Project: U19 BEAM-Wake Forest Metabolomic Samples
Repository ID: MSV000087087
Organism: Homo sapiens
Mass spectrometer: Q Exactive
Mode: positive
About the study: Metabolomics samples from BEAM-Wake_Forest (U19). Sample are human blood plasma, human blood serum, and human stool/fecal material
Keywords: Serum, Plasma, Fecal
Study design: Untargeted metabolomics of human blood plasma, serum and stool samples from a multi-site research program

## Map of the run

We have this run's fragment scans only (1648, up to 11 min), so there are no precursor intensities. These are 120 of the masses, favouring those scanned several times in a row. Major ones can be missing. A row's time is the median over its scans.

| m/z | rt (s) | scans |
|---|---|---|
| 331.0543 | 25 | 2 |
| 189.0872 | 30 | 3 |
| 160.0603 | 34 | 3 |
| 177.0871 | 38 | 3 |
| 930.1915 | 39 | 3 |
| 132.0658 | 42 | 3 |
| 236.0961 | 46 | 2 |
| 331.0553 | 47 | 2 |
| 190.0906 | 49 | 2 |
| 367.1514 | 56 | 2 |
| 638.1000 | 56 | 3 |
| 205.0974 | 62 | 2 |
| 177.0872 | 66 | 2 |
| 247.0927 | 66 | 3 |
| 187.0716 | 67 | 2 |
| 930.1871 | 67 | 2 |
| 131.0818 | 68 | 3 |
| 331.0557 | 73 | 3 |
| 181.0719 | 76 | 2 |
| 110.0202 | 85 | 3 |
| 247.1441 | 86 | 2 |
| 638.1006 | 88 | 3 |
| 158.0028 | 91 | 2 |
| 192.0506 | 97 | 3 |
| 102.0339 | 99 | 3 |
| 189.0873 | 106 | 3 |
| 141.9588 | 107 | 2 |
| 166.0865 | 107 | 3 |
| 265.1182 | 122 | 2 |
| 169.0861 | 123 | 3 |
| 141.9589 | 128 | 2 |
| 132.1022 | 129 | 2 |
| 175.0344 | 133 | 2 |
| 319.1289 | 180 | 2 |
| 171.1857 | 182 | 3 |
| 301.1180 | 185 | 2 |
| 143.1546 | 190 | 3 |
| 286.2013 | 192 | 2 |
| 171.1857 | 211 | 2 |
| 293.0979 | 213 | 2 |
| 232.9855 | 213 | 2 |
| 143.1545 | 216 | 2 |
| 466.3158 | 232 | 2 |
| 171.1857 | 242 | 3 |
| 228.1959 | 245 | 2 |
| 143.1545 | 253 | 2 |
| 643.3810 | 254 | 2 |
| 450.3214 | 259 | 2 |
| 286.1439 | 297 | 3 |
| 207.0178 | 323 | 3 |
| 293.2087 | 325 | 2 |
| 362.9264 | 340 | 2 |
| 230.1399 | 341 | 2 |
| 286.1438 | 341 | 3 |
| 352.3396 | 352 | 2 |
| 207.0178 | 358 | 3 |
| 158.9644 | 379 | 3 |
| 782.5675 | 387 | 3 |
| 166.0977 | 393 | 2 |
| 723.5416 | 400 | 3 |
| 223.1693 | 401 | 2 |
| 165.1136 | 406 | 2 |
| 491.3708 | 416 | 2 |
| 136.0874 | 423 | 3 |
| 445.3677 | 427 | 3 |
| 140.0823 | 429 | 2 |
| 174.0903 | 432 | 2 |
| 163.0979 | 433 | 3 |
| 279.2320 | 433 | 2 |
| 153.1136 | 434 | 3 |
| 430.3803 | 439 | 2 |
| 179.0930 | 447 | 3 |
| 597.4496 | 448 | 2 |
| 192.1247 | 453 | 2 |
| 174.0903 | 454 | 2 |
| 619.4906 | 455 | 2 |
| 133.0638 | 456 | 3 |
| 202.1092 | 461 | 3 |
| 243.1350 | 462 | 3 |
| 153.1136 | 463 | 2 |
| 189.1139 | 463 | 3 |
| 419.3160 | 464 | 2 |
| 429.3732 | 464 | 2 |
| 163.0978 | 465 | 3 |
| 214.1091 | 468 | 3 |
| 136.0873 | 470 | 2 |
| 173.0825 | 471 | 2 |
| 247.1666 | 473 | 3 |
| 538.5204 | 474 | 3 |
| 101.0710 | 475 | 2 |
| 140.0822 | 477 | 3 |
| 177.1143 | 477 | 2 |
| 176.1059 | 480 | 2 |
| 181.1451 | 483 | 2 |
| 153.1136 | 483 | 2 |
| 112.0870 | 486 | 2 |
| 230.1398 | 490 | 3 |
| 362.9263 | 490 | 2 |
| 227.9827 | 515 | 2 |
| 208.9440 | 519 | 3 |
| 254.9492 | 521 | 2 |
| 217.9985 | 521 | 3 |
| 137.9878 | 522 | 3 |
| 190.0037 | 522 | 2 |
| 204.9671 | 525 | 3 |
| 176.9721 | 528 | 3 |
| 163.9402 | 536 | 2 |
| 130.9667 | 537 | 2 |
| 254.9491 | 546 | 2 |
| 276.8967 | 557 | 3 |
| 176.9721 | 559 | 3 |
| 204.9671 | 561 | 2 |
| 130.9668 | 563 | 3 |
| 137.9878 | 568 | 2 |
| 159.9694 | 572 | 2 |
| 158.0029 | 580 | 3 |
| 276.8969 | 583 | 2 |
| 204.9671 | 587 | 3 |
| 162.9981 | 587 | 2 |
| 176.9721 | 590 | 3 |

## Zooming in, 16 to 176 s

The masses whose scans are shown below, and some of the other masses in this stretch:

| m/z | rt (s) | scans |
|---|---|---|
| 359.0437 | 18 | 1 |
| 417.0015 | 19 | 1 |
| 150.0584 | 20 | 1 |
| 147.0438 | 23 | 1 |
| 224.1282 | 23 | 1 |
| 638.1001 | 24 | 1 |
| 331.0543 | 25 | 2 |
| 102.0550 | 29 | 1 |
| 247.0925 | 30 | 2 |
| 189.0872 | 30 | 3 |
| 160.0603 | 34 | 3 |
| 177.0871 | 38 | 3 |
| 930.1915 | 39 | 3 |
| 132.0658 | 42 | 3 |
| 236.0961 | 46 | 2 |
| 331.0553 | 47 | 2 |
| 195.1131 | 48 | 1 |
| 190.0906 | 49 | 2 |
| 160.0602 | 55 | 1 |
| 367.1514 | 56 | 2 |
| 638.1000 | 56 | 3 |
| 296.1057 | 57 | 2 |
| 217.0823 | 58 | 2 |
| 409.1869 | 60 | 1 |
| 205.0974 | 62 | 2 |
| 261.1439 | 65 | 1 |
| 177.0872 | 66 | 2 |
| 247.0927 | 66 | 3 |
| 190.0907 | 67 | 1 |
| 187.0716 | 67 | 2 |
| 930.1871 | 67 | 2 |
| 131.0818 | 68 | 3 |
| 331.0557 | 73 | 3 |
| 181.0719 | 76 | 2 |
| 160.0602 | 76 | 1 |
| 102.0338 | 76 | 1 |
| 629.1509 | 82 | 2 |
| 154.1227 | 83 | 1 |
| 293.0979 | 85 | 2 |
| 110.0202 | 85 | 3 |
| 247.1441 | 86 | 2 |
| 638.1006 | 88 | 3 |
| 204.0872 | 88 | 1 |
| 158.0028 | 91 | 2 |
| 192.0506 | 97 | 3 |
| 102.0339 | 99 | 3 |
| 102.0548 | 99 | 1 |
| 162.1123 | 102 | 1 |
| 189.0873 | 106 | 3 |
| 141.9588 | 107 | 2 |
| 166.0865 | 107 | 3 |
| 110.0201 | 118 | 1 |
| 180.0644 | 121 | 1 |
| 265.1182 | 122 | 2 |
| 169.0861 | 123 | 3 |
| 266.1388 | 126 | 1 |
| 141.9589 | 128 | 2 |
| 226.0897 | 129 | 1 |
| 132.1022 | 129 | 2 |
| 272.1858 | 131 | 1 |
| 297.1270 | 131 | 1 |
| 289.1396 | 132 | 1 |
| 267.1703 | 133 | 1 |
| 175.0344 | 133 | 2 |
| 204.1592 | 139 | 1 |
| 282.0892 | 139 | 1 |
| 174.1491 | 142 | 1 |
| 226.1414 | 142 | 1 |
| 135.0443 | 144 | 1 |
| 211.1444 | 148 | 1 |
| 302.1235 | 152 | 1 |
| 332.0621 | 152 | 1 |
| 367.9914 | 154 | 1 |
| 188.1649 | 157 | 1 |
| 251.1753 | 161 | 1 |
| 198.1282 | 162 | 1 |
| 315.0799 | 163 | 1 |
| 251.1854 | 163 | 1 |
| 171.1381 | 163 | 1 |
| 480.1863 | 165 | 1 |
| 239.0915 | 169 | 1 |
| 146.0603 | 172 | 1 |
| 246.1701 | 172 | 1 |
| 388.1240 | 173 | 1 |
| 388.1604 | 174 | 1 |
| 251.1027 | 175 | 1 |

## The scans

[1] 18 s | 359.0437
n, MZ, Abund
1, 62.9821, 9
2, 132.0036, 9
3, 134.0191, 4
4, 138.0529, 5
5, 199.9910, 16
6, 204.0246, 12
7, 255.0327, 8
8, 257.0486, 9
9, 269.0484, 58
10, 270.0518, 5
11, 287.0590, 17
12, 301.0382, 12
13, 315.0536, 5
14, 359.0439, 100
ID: Tentative formulas, best first: C14H15O9S+, score 0.13.

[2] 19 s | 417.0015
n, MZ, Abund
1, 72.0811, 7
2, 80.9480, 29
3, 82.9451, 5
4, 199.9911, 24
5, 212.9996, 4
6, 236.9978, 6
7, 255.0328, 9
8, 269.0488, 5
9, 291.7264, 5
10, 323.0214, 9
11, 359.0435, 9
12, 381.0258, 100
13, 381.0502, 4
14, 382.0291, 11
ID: Neutral losses: HCl to 381.0258. Fragments with one fitting formula: 72.0811 C4H10N+.

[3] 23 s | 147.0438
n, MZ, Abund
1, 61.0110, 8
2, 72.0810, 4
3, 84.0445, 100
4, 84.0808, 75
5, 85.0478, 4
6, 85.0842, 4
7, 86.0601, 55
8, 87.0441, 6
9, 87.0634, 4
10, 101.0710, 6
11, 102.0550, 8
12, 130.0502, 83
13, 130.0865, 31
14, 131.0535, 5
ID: Fragments with one fitting formula: 86.0601 C4H8NO+, 84.0808 C5H10N+, 84.0445 C4H6NO+. Possible markers: 84.0808 (lysine or pipecolate immonium), 84.0445 (glutamate or glutamine fragment).

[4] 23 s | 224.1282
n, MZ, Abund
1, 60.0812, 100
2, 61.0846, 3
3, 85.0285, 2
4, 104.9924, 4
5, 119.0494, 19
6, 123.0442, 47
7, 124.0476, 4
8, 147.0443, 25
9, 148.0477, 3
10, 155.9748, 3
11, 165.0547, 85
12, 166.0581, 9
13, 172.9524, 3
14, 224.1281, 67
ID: Likely tyrosine betaine, C[N+](C)(C)C(Cc1ccc(O)cc1)C(=O)O (C12H18NO3, [M]+). Likely class: Carboxylic acids and derivatives.
Chance of each structure for C12H18NO3 [M]+: tyrosine betaine, C[N+](C)(C)C(Cc1ccc(O)cc1)C(=O)O 74%; not listed 26%
Peaks: m/z 60.0812 C3H10N+ protonated trimethylamine; m/z 119.0494 C8H7O+; m/z 123.0442 C7H7O2+; m/z 147.0443 C9H7O2+; m/z 165.0547 C9H9O3+ from *C(Cc1ccc(O)cc1)C(=O)O; m/z 224.1281 precursor

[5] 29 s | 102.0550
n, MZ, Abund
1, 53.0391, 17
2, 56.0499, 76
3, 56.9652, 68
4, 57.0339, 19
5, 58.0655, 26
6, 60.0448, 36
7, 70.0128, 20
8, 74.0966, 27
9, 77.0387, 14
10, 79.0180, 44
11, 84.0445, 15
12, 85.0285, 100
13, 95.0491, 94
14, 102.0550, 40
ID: Composition C4H8NO2+; not identified further. May be an in-source fragment.

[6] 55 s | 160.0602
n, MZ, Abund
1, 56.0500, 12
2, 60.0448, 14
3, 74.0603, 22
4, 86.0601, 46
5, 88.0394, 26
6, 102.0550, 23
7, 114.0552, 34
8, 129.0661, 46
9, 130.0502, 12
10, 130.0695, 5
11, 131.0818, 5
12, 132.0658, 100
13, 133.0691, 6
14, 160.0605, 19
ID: Composition C6H10NO4+; not identified further.
Chance of each structure: N-(2-hydroxyethyl)iminodiacetic acid, O=C(O)CN(CCO)CC(=O)O as [M+H-H2O]+ 26%; 2-(2-oxomorpholin-4-yl)acetic acid, O=C(O)CN1CCOC(=O)C1 as [M+H]+ 5%; not listed 69%
Peaks: m/z 56.0500 C3H6N+; m/z 60.0448 C2H6NO+; m/z 74.0603 C3H8NO+ (C3H2O3 lost); m/z 86.0601 C4H8NO+ (C2H2O3 lost); m/z 88.0394 C3H6NO2+ (C3H4O2 lost); m/z 102.0550 C4H8NO2+ (C2H2O2 lost); m/z 114.0552 C5H8NO2+ (CH2O2 lost); m/z 130.0502 C5H8NO3+ (CH2O lost); m/z 132.0658 C5H10NO3+ (CO lost); m/z 160.0605 precursor

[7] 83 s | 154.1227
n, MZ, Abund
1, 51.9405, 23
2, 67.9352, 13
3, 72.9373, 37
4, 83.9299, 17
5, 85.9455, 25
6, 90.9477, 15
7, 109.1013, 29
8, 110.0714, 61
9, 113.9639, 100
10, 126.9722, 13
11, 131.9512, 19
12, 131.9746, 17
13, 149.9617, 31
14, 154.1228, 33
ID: Likely inorganic or metal-containing ion. This scan alone may not settle the call.

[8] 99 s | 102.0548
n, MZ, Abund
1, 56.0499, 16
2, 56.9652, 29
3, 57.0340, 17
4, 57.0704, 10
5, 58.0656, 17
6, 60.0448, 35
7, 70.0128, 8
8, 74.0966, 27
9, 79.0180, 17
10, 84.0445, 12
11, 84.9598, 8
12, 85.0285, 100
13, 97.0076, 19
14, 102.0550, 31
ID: C4H8NO2+; most likely C4H7NO2 as [M+H]+. No structure assigned.
Peaks: m/z 56.0499 C3H6N+ (CH2O2 lost); m/z 57.0340 C3H5O+ (CH3NO lost); m/z 58.0656 C3H8N+ (CO2 lost); m/z 60.0448 C2H6NO+ (C2H2O lost); m/z 84.0445 C4H6NO+ (H2O lost); m/z 85.0285 C4H5O2+ (NH3 lost); m/z 102.0550 precursor

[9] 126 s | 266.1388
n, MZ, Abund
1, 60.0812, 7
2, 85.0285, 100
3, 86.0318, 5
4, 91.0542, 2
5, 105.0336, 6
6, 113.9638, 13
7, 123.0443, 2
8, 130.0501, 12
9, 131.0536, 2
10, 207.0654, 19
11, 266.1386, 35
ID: Level 3: C14H20NO4 | [M]+ | Benzoyl-carnitine or isomer | C[N+](C)(C)CC(CC(=O)O)OC(=O)c1ccccc1.
Peaks: m/z 60.0812 C3H10N+; m/z 85.0285 C4H5O2+; m/z 105.0336 C7H5O+; m/z 123.0443 C7H7O2+; m/z 207.0654 C11H11O4+ (C3H9N lost); m/z 266.1386 precursor

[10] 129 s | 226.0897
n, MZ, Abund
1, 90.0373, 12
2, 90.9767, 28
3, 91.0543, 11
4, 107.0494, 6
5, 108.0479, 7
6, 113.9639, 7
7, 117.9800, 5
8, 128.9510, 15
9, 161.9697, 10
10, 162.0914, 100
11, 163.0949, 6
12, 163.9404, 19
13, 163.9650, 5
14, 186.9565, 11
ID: C11H16NO2S+; most likely C11H15NO2S as [M+H]+. No structure assigned. Likely class: Benzene and substituted derivatives.
Chance of each structure for C11H15NO2S [M+H]+: C[S+]([O-])CCNC(=O)Cc1ccccc1 (in silico) 14%; not listed 86%
Peaks: m/z 90.0373 C3H8NS+; m/z 91.0543 C7H7+; m/z 107.0494 C7H7O+; m/z 108.0479 C3H10NOS+; m/z 113.9639 C3NO2S+; m/z 162.0914 C10H12NO+ (CH4OS lost)

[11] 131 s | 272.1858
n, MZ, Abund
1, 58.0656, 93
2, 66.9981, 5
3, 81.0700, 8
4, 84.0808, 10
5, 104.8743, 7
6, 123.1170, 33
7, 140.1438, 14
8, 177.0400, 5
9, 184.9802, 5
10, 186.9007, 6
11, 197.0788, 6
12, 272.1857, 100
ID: C14H26NO4+; most likely C14H25NO4 as [M+H]+. No structure assigned. Likely class: Fatty Acyls.
Chance of each structure for C14H25NO4 [M+H]+: COC(=O)CCC(=O)OC1CC(C)(C)NC(C)(C)C1 25%; CC1(C)CC(OC(=O)CCCC(=O)O)CC(C)(C)N1 23%; CC(CC(=O)OC1CC(C)(C)NC(C)(C)C1)C(=O)O 4%; not listed 48%
Peaks: m/z 58.0656 C3H8N+; m/z 81.0700 C6H9+; m/z 84.0808 C5H10N+; m/z 123.1170 C9H15+; m/z 140.1438 C9H18N+; m/z 272.1857 precursor

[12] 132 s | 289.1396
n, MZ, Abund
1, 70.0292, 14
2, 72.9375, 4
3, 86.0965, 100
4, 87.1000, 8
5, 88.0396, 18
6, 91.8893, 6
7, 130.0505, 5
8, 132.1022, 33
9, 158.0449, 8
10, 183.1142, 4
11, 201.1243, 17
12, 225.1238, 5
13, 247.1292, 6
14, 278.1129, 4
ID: C12H21N2O6+; most likely C12H20N2O6 as [M+H]+. No structure assigned.
Peaks: m/z 70.0292 C3H4NO+; m/z 86.0965 C5H12N+; m/z 88.0396 C3H6NO2+; m/z 130.0505 C5H8NO3+; m/z 132.1022 C6H14NO2+; m/z 158.0449 C6H8NO4+; m/z 201.1243 C9H17N2O3+ (C3H4O3 lost); m/z 225.1238 C11H17N2O3+ (CH2O2 + H2O lost); m/z 247.1292 C10H19N2O5+ (C2H2O lost)

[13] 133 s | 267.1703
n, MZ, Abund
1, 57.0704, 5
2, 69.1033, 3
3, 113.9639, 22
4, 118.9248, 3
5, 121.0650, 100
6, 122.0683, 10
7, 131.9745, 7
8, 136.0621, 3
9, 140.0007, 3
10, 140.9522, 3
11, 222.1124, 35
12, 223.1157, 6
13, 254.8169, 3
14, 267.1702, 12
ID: Ion formula probably C14H23N2O3+. Another ion of the same compound would help confirm this.
Peaks: m/z 57.0704 C4H9+; m/z 121.0650 C8H9O+; m/z 222.1124 C12H16NO3+ (C2H7N lost); m/z 267.1702 precursor

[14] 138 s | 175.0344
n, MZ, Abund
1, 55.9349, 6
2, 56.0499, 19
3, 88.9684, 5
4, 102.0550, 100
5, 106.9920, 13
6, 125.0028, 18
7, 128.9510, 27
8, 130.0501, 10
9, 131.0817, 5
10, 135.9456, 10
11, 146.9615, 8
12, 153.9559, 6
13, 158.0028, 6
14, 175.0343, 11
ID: Likely inorganic or metal-containing ion. This scan alone may not settle the call.

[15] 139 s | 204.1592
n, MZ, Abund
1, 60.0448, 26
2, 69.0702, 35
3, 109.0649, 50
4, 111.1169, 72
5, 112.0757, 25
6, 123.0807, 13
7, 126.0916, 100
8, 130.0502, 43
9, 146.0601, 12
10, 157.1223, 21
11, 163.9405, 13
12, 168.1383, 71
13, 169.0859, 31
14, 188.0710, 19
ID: C10H22NO3+; most likely C10H21NO3 as [M+H]+. No structure assigned.
Peaks: m/z 60.0448 C2H6NO+; m/z 69.0702 C5H9+; m/z 109.0649 C7H9O+; m/z 111.1169 C8H15+ (C2H7NO3 lost); m/z 112.0757 C6H10NO+; m/z 123.0807 C8H11O+; m/z 126.0916 C7H12NO+; m/z 157.1223 C9H17O2+ (CH5NO lost); m/z 168.1383 C10H18NO+ (2 H2O lost)

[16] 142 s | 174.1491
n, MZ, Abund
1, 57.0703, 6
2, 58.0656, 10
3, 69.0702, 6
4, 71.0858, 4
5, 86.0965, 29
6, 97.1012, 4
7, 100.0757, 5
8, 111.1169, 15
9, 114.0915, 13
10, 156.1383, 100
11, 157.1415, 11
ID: C9H20NO2+; most likely C9H19NO2 as [M+H]+. No structure assigned.
Peaks: m/z 57.0703 C4H9+; m/z 58.0656 C3H8N+; m/z 69.0702 C5H9+; m/z 71.0858 C5H11+; m/z 86.0965 C5H12N+ (C4H8O2 lost); m/z 100.0757 C5H10NO+ (C4H10O lost); m/z 111.1169 C8H15+ (CH5NO2 lost); m/z 114.0915 C6H12NO+ (C3H8O lost); m/z 156.1383 C9H18NO+ (H2O lost)

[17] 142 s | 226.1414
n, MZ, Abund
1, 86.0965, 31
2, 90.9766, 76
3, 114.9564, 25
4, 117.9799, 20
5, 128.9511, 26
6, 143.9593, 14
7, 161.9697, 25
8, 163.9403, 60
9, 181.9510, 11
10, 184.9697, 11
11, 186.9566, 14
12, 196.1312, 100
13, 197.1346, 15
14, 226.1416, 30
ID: Comes out with scan 15, and together they fit one molecule, C10H21NO3, as [M+H]+ there and [M+Na]+ here. That would make the ion C10H21NNaO3+.

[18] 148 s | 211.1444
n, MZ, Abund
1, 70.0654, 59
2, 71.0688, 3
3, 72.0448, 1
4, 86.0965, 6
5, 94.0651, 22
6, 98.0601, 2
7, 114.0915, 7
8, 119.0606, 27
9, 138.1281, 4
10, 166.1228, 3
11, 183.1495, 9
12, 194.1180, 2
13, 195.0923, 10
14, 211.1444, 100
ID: C11H19N2O2+; most likely C11H18N2O2 as [M+H]+. No structure assigned.
Peaks: m/z 70.0654 C4H8N+; m/z 86.0965 C5H12N+; m/z 94.0651 C6H8N+; m/z 114.0915 C6H12NO+ (C5H7NO lost); m/z 138.1281 C9H16N+ (C2H3NO2 lost); m/z 166.1228 C10H16NO+ (CH3NO lost); m/z 183.1495 C10H19N2O+ (CO lost); m/z 211.1444 precursor

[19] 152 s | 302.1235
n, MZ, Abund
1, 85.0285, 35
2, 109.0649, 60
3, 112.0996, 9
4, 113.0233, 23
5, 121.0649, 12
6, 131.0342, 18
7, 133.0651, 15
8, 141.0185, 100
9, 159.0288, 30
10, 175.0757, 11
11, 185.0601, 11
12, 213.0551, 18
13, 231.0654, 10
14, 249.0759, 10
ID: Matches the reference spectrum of P-cresol glucuronide. Formula C13H16O7, ion [M+NH4]+, structure Cc1ccc(OC2OC(C(=O)O)C(O)C(O)C2O)cc1. No standard was run, so an isomer is possible.
Peaks: m/z 85.0285 C4H5O2+; m/z 109.0649 C7H9O+; m/z 113.0233 C5H5O3+; m/z 121.0649 C8H9O+; m/z 131.0342 C5H7O4+; m/z 133.0651 C9H9O+; m/z 141.0185 C6H5O4+; m/z 159.0288 C6H7O5+; m/z 175.0757 C11H11O2+; m/z 185.0601 C12H9O2+; m/z 213.0551 C13H9O3+; m/z 231.0654 C13H11O4+; m/z 249.0759 C13H13O5+ (2 H2O + NH3 lost)

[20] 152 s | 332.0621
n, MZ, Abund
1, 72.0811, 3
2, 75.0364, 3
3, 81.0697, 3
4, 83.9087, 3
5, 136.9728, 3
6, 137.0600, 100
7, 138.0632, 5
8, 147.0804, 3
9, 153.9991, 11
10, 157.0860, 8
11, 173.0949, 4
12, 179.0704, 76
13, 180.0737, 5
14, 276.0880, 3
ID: Tentative formulas, best first: C13H18NO5S2+, score 0.20.

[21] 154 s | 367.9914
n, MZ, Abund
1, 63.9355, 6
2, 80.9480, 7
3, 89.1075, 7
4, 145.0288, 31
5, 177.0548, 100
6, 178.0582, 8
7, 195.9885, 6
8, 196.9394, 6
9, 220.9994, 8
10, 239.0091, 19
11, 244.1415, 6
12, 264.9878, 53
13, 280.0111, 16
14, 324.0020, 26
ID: Likely metal adduct ion. This scan alone may not settle the call.

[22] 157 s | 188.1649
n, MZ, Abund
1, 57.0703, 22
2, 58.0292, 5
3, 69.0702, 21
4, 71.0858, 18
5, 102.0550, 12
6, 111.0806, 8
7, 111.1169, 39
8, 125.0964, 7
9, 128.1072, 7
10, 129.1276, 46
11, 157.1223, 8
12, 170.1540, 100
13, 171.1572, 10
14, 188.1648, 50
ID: C10H22NO2+; most likely C10H21NO2 as [M+H]+. No structure assigned.
Peaks: m/z 57.0703 C4H9+; m/z 58.0292 C2H4NO+; m/z 69.0702 C5H9+; m/z 71.0858 C5H11+; m/z 102.0550 C4H8NO2+ (C6H14 lost); m/z 111.0806 C7H11O+; m/z 111.1169 C8H15+ (C2H7NO2 lost); m/z 125.0964 C8H13O+; m/z 128.1072 C7H14NO+ (C3H8O lost); m/z 129.1276 C8H17O+ (C2H5NO lost); m/z 157.1223 C9H17O2+ (CH5N lost); m/z 170.1540 C10H20NO+ (H2O lost); m/z 188.1648 precursor

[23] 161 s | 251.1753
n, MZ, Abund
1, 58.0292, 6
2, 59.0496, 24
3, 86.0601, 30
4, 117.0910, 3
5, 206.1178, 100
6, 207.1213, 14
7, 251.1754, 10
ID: [M+H]+ of C14H22N2O2: rivastigmine, CCN(C)C(=O)Oc1cccc(C(C)N(C)C)c1.
Chance of each structure for C14H22N2O2 [M+H]+: rivastigmine, CCN(C)C(=O)Oc1cccc(C(C)N(C)C)c1 97%; not listed 3%
Peaks: m/z 58.0292 C2H4NO+; m/z 59.0496 C3H7O+; m/z 86.0601 C4H8NO+ from *C(=O)N(C)CC; m/z 206.1178 C12H16NO2+ (C2H7N lost); m/z 251.1754 precursor

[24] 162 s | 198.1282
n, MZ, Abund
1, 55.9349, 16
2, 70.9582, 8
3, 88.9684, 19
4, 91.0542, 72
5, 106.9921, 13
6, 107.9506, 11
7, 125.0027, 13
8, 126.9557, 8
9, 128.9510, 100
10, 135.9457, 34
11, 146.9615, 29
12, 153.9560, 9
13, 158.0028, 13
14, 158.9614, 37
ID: Composition C14H16N+; not identified further. Much of the strong signal is not assigned to this ion.

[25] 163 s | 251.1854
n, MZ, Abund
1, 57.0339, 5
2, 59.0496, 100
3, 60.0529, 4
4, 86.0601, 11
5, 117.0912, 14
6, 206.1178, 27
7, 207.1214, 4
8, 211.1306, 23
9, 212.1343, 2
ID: C12H27O5+; most likely C12H26O5 as [M+H]+. No structure assigned.
Chance of each structure for C12H26O5 [M+H]+: Tetrapropylene glycol, CC(O)COC(C)COC(C)COC(C)CO 52%; CC(O)COC(C)COCC(C)OCC(C)O 5%; 1-[2-[2-(2-hydroxypropoxy)propoxy]propoxy]propan-2-ol, CC(O)COCC(C)OCC(C)OCC(C)O 5%; CC(O)COCC(C)OC(C)COCC(C)O 5%; not listed 33%
Peaks: m/z 57.0339 C3H5O+; m/z 59.0496 C3H7O+; m/z 117.0912 C6H13O2+

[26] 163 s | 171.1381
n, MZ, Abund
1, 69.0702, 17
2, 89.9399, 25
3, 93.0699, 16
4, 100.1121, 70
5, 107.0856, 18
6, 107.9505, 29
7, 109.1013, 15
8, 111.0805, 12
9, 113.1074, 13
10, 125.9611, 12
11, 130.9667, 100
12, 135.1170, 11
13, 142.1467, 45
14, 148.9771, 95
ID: C10H19O2+; most likely C10H18O2 as [M+H]+. No structure assigned. Much of the strong signal is not assigned to this ion.

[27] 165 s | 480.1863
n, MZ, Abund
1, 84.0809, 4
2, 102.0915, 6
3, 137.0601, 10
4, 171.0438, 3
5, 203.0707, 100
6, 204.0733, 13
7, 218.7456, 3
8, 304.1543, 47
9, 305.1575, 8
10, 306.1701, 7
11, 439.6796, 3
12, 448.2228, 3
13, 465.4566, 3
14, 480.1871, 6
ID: Neutral losses: C6H8O6 to 304.1543. Fragments with one fitting formula: 137.0601 C8H9O2+, 102.0915 C5H12NO+.

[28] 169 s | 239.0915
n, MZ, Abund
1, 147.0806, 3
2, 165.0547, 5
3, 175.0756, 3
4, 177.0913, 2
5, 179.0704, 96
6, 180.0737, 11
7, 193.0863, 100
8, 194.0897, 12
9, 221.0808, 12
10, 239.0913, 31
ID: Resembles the [M+H-H2O]+ spectrum of 3-hydroxy-4,6-nonadienoic acid (CCC=CC=CC(O)CC(=O)O, m/z 153.0910); the precursor differs by +C3H2O3. 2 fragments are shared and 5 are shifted. Ion formula C12H15O5+. Treat the relationship as a lead only.
Peaks: m/z 165.0547 C9H9O3+ (C3H6O2 lost); m/z 179.0704 C10H11O3+ (C2H4O2 lost); m/z 193.0863 C11H13O3+ (CH2O2 lost); m/z 221.0808 C12H13O4+ (H2O lost); m/z 239.0913 precursor

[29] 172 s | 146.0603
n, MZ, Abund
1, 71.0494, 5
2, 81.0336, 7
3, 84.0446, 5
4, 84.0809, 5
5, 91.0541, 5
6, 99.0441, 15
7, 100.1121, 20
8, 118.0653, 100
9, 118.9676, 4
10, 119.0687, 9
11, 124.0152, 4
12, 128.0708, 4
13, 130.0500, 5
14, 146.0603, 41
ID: Composition C9H8NO+; not identified further. May be an in-source fragment.
Peaks: m/z 81.0336 C5H5O+ (C4H3N lost); m/z 91.0541 C7H7+ (C2HNO lost); m/z 118.0653 C8H8N+ (CO lost); m/z 146.0603 precursor

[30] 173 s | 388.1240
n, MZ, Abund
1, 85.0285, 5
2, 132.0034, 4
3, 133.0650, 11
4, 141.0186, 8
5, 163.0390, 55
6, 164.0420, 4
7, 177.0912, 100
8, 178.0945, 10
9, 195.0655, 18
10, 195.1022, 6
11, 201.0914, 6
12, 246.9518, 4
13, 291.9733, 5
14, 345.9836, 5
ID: C16H22NO10+; most likely C16H18O10 as [M+NH4]+. No structure assigned.
Peaks: m/z 85.0285 C4H5O2+; m/z 133.0650 C9H9O+; m/z 141.0186 C6H5O4+; m/z 163.0390 C9H7O3+; m/z 177.0912 C11H13O2+; m/z 195.0655 C10H11O4+; m/z 195.1022 C11H15O3+; m/z 201.0914 C13H13O2+

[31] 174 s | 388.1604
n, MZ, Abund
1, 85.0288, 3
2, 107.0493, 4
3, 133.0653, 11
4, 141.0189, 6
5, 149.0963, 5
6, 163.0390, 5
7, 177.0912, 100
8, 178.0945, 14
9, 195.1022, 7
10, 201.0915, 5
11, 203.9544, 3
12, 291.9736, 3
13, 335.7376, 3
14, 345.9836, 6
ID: C17H26NO9+; most likely C17H22O9 as [M+NH4]+. No structure assigned.
Peaks: m/z 133.0653 C9H9O+; m/z 141.0189 C6H5O4+; m/z 149.0963 C10H13O+; m/z 163.0390 C9H7O3+; m/z 177.0912 C11H13O2+; m/z 195.1022 C11H15O3+; m/z 201.0915 C13H13O2+

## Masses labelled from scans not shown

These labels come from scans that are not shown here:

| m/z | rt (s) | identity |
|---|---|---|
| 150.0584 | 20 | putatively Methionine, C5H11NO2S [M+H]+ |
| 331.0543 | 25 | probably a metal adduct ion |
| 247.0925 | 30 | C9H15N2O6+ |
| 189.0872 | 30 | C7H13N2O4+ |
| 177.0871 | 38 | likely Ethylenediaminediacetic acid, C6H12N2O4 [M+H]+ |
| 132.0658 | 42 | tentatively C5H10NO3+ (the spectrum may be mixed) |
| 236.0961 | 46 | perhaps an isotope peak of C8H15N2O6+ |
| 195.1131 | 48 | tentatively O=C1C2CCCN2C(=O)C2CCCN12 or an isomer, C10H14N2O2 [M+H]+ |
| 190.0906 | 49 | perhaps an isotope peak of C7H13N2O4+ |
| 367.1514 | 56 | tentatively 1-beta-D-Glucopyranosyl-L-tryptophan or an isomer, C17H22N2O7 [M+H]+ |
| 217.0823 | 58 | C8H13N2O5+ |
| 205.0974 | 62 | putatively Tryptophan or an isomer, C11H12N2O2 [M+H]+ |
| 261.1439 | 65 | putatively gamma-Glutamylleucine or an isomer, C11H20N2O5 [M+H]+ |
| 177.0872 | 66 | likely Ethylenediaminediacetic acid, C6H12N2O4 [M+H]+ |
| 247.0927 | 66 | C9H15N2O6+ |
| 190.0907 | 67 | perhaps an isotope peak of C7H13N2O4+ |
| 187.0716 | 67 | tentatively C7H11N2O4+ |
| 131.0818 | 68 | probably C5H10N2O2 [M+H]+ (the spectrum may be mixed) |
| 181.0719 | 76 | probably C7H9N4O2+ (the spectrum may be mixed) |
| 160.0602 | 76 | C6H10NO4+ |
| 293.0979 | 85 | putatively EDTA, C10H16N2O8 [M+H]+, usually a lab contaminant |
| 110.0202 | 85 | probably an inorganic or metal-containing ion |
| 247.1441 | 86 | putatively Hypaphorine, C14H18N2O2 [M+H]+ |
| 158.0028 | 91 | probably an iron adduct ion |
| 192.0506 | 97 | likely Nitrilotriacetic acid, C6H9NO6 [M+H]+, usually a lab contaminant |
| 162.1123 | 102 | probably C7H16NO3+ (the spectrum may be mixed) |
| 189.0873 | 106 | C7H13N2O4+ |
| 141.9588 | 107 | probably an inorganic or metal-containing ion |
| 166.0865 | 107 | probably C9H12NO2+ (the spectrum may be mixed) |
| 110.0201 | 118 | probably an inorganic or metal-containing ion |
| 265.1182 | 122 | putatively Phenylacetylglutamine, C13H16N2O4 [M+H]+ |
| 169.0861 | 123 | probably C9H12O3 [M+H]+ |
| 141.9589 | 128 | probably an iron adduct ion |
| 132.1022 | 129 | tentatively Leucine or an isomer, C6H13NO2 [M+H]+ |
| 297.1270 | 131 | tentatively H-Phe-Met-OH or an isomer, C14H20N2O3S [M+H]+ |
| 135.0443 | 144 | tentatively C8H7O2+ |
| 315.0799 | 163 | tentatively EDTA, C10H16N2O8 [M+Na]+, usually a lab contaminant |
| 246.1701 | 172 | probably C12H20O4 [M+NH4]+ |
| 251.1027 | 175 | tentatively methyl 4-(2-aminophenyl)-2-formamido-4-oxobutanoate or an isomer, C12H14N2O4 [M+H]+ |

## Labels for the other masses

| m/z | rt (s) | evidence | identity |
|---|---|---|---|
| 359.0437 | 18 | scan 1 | unknown |
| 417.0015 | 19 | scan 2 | unknown |
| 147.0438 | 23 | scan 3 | unknown |
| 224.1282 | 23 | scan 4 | likely tyrosine betaine, C12H18NO3 [M]+ |
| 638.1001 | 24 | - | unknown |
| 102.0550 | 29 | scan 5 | probably C4H8NO2+ |
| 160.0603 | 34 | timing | probably [M+H-NH3]+ of the molecule that gives 177.0871 (likely Ethylenediaminediacetic acid) |
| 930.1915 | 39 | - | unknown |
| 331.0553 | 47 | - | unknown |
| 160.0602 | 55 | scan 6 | C6H10NO4+ |
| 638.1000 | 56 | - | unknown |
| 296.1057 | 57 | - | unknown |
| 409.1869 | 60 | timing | probably [2M+H]+ of the molecule that gives 205.0974 (putatively Tryptophan or an isomer) |
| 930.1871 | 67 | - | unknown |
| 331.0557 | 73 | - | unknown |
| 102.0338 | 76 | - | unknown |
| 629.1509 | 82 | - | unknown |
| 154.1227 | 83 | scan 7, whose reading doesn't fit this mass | unknown |
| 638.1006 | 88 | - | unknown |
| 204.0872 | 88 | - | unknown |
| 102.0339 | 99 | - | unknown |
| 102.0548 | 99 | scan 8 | probably C4H7NO2 [M+H]+ |
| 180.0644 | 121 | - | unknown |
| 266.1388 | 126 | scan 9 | tentatively Benzoyl-carnitine or an isomer, C14H20NO4 [M]+ |
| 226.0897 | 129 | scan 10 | probably C11H15NO2S [M+H]+ |
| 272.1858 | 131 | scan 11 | probably C14H25NO4 [M+H]+ |
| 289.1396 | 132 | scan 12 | probably C12H20N2O6 [M+H]+ |
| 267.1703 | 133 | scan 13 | tentatively C14H23N2O3+ |
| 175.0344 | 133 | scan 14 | probably an inorganic or metal-containing ion |
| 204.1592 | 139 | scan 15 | probably C10H21NO3 [M+H]+ |
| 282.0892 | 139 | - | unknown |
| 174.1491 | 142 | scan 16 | probably C9H19NO2 [M+H]+ |
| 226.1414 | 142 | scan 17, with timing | probably [M+Na]+ of the molecule that gives 204.1592 (C10H21NO3) |
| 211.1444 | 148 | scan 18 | probably C11H18N2O2 [M+H]+ |
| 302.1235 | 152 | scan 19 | putatively P-cresol glucuronide or an isomer, C13H16O7 [M+NH4]+ |
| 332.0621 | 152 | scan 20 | unknown |
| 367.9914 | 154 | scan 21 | probably a metal adduct ion |
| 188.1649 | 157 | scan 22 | probably C10H21NO2 [M+H]+ |
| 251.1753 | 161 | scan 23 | rivastigmine, C14H22N2O2 [M+H]+ |
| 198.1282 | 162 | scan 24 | probably C14H16N+ (the spectrum may be mixed) |
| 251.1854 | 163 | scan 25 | probably C12H26O5 [M+H]+ |
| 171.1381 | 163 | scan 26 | probably C10H18O2 [M+H]+ (the spectrum may be mixed) |
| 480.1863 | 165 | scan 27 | unknown |
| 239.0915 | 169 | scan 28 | C12H15O5+ |
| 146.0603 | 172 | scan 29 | C9H8NO+ |
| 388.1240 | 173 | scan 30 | probably C16H18O10 [M+NH4]+ |
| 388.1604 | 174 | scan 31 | probably C17H22O9 [M+NH4]+ |

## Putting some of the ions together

- At 38 s, 2 masses probably come from one molecule, likely Ethylenediaminediacetic acid (C6H12N2O4): 177.0871 [M+H]+ and 160.0603 [M+H-NH3]+.
- At 62 s, 2 masses probably come from one molecule, putatively Tryptophan or an isomer (C11H12N2O2): 205.0974 [M+H]+ and 409.1869 [2M+H]+.
- At 139 s, 2 masses probably come from one molecule, C10H21NO3: 204.1592 [M+H]+ and 226.1414 [M+Na]+.